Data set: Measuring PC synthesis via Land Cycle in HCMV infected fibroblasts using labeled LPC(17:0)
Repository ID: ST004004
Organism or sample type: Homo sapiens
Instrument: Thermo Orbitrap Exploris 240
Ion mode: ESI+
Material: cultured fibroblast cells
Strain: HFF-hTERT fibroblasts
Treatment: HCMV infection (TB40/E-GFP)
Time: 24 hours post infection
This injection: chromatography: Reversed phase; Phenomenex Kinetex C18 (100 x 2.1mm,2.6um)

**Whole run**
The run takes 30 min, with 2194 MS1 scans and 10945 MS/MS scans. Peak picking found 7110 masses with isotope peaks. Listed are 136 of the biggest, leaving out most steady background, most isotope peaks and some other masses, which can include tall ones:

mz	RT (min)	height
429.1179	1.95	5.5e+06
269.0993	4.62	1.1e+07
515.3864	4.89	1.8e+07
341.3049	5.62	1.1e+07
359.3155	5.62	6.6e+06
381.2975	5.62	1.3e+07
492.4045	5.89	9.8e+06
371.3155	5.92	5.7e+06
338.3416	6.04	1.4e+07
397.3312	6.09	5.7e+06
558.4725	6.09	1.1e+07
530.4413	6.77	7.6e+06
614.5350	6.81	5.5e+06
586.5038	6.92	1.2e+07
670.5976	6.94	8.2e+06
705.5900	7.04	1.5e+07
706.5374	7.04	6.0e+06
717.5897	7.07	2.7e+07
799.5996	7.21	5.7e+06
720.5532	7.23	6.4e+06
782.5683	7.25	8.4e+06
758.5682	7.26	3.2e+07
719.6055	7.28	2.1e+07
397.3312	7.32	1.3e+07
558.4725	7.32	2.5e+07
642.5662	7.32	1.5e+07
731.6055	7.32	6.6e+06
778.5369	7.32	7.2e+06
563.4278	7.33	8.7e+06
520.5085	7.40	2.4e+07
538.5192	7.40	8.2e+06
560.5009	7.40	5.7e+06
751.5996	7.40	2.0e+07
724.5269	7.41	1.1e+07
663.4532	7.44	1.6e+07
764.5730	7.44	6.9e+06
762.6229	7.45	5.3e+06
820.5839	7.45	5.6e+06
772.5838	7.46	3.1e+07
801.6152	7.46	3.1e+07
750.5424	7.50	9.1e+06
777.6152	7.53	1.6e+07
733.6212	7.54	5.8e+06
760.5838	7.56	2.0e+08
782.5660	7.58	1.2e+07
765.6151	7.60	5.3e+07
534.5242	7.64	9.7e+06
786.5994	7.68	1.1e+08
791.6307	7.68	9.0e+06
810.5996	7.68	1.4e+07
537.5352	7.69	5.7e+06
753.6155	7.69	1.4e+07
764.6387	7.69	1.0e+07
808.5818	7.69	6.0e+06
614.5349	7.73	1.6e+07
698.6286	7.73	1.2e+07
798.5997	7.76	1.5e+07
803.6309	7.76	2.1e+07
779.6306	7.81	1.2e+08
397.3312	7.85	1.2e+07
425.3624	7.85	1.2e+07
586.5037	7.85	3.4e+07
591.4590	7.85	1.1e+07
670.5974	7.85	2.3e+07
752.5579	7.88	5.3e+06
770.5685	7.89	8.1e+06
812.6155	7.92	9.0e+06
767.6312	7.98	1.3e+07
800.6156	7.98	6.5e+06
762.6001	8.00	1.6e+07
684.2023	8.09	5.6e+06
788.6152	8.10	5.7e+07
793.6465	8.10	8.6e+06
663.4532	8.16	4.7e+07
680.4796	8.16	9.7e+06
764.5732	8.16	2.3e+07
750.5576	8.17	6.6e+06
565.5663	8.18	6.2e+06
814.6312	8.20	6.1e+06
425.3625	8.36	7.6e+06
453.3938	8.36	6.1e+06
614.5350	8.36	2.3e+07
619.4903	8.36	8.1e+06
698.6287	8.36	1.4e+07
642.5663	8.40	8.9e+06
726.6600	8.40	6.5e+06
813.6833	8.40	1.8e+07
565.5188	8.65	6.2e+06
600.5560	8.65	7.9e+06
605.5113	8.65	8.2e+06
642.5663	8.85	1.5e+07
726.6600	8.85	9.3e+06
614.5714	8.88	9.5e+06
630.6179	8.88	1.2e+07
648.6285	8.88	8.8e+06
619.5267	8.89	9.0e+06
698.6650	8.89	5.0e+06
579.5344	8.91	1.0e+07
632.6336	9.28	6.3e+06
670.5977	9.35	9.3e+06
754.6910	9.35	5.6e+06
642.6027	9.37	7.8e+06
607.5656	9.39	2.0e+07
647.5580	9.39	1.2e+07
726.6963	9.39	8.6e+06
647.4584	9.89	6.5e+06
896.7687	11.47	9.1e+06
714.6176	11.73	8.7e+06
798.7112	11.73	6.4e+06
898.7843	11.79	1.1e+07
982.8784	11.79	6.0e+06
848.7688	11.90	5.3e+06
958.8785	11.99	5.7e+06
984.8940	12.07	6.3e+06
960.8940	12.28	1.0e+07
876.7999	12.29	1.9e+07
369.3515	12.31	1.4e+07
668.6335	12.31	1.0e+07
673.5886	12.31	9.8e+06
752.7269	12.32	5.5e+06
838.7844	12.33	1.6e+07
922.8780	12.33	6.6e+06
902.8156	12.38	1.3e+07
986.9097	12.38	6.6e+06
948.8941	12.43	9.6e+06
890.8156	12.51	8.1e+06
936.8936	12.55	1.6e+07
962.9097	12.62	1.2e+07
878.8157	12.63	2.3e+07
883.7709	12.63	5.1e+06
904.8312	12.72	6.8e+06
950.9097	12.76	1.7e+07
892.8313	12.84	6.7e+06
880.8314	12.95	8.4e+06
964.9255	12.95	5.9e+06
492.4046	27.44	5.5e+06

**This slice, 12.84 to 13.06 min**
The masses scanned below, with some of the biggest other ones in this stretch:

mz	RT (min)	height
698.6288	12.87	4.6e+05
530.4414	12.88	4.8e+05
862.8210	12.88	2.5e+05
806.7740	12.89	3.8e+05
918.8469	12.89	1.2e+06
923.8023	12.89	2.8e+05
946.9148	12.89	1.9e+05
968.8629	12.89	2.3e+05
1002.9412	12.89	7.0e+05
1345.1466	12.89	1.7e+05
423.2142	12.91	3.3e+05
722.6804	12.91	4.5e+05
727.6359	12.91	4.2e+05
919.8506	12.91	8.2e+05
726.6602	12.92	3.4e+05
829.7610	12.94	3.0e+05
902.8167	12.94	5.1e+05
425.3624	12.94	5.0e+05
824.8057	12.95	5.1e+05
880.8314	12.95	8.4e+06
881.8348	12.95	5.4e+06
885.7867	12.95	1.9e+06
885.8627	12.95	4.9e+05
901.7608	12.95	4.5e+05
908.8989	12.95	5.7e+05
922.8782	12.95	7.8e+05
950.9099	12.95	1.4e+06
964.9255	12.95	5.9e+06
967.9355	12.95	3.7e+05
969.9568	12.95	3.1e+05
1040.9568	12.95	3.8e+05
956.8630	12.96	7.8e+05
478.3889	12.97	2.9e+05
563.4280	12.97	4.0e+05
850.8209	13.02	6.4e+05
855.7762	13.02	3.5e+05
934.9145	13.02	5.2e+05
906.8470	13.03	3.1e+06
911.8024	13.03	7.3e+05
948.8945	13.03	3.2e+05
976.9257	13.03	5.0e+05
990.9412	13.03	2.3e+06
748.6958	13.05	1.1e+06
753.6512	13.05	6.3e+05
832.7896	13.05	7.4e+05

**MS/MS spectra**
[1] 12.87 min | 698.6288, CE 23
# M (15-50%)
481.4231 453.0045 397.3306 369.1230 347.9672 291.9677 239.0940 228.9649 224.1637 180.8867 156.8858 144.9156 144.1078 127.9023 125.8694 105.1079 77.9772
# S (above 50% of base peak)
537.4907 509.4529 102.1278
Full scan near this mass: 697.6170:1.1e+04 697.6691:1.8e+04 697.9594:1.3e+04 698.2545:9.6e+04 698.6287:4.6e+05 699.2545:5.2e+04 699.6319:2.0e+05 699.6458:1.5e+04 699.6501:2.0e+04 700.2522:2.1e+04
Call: Tentative composition C42H84NO6+.

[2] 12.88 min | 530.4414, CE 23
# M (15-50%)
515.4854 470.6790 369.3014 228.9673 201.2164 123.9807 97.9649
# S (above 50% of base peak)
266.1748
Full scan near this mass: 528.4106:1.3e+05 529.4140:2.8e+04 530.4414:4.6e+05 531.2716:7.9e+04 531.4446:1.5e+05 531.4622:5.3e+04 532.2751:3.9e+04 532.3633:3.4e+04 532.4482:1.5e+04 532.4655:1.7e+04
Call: Tentative composition C30H60NO6+. Some main peaks are unassigned, so the spectrum may be mixed.

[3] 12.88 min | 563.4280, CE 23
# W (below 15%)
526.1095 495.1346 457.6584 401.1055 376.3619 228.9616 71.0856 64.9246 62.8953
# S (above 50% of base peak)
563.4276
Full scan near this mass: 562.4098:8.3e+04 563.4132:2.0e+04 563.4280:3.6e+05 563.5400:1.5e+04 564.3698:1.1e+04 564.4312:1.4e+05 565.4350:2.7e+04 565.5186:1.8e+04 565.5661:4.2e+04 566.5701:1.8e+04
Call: Tentative composition C32H60NaO6+. Another ion of the same compound would help confirm this.

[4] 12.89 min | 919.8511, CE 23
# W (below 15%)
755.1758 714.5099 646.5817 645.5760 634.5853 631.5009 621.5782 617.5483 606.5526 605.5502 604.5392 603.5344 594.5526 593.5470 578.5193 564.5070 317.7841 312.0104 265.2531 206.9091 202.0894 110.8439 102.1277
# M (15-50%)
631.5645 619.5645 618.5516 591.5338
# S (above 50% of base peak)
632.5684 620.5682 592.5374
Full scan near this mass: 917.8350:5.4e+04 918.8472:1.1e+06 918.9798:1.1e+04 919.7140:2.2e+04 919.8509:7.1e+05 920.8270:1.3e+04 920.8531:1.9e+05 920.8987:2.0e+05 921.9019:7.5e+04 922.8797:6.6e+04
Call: Composition C58H112NO6+; not identified further. What was isolated is the M+1 isotope of that ion.

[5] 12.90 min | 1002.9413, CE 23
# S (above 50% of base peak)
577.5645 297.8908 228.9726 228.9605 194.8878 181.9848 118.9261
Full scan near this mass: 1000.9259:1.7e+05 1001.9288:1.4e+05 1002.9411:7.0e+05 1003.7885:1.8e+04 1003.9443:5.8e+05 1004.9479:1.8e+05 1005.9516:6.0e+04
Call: Tentative composition C64H124NO6+. Some main peaks are unassigned, so the spectrum may be mixed.

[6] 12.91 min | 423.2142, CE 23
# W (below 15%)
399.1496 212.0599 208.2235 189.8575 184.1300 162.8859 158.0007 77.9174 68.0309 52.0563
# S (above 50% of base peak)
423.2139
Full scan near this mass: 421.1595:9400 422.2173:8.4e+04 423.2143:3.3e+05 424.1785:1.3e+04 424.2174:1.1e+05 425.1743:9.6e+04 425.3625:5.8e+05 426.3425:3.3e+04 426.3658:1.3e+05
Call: Tentative composition C24H32NaO5+. Another ion of the same compound would help confirm this.

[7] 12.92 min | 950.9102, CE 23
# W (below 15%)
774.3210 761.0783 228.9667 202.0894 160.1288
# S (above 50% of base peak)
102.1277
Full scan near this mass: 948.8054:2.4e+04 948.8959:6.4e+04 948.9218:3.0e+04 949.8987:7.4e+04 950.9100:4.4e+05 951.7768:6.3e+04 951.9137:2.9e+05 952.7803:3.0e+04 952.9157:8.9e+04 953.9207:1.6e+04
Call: Tentative composition C60H120NO6+. Estimated probability 0.74.

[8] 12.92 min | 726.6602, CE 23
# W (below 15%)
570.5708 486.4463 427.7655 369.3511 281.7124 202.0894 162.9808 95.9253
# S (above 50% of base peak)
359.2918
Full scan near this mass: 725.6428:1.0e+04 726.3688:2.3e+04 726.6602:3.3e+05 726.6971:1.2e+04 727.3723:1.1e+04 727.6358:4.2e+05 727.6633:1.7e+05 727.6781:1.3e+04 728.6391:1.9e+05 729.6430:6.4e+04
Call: Composition C44H88NO6+; not identified further. A better scan would help confirm this.

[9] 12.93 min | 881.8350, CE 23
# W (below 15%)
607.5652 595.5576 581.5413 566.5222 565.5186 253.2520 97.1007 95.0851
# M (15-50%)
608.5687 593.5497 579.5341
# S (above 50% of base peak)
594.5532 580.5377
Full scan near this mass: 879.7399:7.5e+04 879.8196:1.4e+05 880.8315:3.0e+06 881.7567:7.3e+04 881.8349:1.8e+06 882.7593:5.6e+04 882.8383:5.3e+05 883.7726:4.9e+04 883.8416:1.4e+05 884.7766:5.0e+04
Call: Composition C55H110NO6+; not identified further. What was isolated is the M+1 isotope of that ion.

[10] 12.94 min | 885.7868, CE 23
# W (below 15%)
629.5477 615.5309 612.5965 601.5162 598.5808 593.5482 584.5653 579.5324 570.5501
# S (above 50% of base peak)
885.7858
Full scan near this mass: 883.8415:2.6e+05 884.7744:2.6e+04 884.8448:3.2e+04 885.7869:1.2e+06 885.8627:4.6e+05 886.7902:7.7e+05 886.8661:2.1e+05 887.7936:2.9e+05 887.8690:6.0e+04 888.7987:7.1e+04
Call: Composition C55H106NaO6+; not identified further.

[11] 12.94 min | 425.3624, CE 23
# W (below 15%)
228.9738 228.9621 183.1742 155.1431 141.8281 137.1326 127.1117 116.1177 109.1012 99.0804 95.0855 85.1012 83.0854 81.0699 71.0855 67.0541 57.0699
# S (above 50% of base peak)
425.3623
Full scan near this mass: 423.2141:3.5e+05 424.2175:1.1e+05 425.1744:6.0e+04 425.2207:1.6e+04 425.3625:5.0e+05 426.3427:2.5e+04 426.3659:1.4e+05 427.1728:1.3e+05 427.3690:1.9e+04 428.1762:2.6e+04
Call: Composition C26H49O4+; not identified further. Possibly formed in the source. Estimated probability 1.00.
Peaks:
- m/z 57.0699 C4H9+
- m/z 67.0541 C5H7+
- m/z 71.0855 C5H11+
- m/z 81.0699 C6H9+
- m/z 83.0854 C6H11+
- m/z 85.1012 C6H13+
- m/z 95.0855 C7H11+
- m/z 99.0804 C6H11O+
- m/z 109.1012 C8H13+
- m/z 127.1117 C8H15O+
- m/z 137.1326 C10H17+
- m/z 155.1431 C10H19O+
- m/z 183.1742 C12H23O+
- m/z 425.3623 C26H49O4+ precursor

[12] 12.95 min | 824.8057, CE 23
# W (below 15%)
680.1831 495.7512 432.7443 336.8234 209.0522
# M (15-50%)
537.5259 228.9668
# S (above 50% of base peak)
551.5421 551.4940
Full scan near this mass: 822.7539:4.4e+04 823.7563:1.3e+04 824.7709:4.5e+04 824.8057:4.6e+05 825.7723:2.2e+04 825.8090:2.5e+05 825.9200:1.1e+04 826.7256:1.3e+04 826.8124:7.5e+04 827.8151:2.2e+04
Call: Composition C52H106NO5+; not identified further. Some main peaks are unassigned, so the spectrum may be mixed.

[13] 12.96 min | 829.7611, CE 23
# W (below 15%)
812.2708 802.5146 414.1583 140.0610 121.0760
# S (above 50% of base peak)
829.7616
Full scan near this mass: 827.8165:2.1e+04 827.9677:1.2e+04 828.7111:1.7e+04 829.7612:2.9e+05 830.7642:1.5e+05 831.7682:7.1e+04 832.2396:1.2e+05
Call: Composition C52H102NaO5+; not identified further. Another ion of the same compound would help confirm this.

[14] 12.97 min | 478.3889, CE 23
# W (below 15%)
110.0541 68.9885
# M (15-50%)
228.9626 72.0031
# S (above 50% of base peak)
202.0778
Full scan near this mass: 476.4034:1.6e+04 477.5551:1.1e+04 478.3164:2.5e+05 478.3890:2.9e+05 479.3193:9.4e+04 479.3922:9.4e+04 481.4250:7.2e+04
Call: Tentative composition C29H52NO4+.

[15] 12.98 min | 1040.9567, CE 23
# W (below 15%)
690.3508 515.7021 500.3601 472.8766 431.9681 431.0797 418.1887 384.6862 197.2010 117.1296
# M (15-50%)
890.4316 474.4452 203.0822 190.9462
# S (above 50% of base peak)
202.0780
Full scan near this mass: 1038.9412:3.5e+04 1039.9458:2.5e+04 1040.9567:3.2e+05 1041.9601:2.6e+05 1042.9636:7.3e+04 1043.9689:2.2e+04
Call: Tentative composition C67H126NO6+.

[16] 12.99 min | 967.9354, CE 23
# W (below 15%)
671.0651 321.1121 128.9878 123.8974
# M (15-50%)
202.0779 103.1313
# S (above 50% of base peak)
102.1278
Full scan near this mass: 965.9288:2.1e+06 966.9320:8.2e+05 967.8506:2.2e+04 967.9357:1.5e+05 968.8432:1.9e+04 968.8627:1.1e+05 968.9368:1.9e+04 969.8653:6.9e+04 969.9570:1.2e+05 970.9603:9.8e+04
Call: Tentative composition C60H123N2O6+. Another ion of the same compound would help confirm this. Estimated probability 0.83.
Peaks:
- m/z 102.1278 C6H16N+

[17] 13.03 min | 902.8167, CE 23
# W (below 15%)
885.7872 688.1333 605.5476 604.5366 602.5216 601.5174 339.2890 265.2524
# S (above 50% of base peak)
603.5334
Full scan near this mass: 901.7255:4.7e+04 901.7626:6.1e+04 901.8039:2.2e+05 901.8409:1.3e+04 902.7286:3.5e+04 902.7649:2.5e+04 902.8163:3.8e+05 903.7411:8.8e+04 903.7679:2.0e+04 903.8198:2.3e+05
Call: Tentative composition C57H108NO6+.
Peaks:
- m/z 601.5174 C39H69O4+
- m/z 603.5334 C39H71O4+

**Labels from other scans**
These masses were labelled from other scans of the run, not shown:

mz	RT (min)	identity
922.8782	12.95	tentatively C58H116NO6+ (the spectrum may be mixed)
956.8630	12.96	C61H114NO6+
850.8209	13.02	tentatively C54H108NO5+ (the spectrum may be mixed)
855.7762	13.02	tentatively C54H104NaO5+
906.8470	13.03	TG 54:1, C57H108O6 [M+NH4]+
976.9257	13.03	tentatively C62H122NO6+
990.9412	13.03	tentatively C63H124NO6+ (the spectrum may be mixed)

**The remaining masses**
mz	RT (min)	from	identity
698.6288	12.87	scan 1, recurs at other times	tentatively C42H84NO6+ (perhaps background, or a peak's tail)
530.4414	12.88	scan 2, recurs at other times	tentatively C30H60NO6+ (the spectrum may be mixed) (perhaps background, or a peak's tail)
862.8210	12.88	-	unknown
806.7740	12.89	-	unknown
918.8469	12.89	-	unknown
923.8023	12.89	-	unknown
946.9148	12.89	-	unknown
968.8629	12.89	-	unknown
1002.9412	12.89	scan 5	tentatively C64H124NO6+ (the spectrum may be mixed)
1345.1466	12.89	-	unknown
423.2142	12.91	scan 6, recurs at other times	tentatively C24H32NaO5+ (perhaps background, or a peak's tail)
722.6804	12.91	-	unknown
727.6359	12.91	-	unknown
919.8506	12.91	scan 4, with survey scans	probably an isotope peak of 918.8469
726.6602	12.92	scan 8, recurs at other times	probably C44H88NO6+ (perhaps background, or a peak's tail)
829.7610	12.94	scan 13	probably C52H102NaO5+
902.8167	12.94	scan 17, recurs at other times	tentatively C57H108NO6+ (perhaps background, or a peak's tail)
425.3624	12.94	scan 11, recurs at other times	C26H49O4+ (perhaps background, or a peak's tail)
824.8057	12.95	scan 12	probably C52H106NO5+ (the spectrum may be mixed)
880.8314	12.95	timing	probably [M+NH4]+ of the molecule that gives 885.7867 (C55H106O6)
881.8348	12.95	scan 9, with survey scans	probably an isotope peak of 880.8314
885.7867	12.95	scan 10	probably C55H106NaO6+, which with 880.8314 and 901.7608 fits [M+Na]+ of C55H106O6
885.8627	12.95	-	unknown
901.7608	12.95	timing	probably [M+K]+ of the molecule that gives 885.7867 (C55H106O6)
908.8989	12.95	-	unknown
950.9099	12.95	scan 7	tentatively C60H120NO6+
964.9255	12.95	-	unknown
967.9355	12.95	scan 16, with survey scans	probably an isotope peak of 964.9255, and not the ion that its scan alone suggests
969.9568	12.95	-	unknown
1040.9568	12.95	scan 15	tentatively C67H126NO6+
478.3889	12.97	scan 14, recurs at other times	tentatively C29H52NO4+ (perhaps background, or a peak's tail)
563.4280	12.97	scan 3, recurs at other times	tentatively C32H60NaO6+ (perhaps background, or a peak's tail)
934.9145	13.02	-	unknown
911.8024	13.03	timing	probably [M+Na]+ of the molecule that gives 906.8470 (TG 54:1)
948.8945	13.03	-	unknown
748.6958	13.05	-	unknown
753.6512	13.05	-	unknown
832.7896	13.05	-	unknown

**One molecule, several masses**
- At 12.95 min, 3 masses probably come from one molecule, C55H106O6: 885.7867 [M+Na]+, 880.8314 [M+NH4]+ and 901.7608 [M+K]+.
- At 13.03 min, 2 masses probably come from one molecule, TG 54:1 (C57H108O6): 906.8470 [M+NH4]+ and 911.8024 [M+Na]+.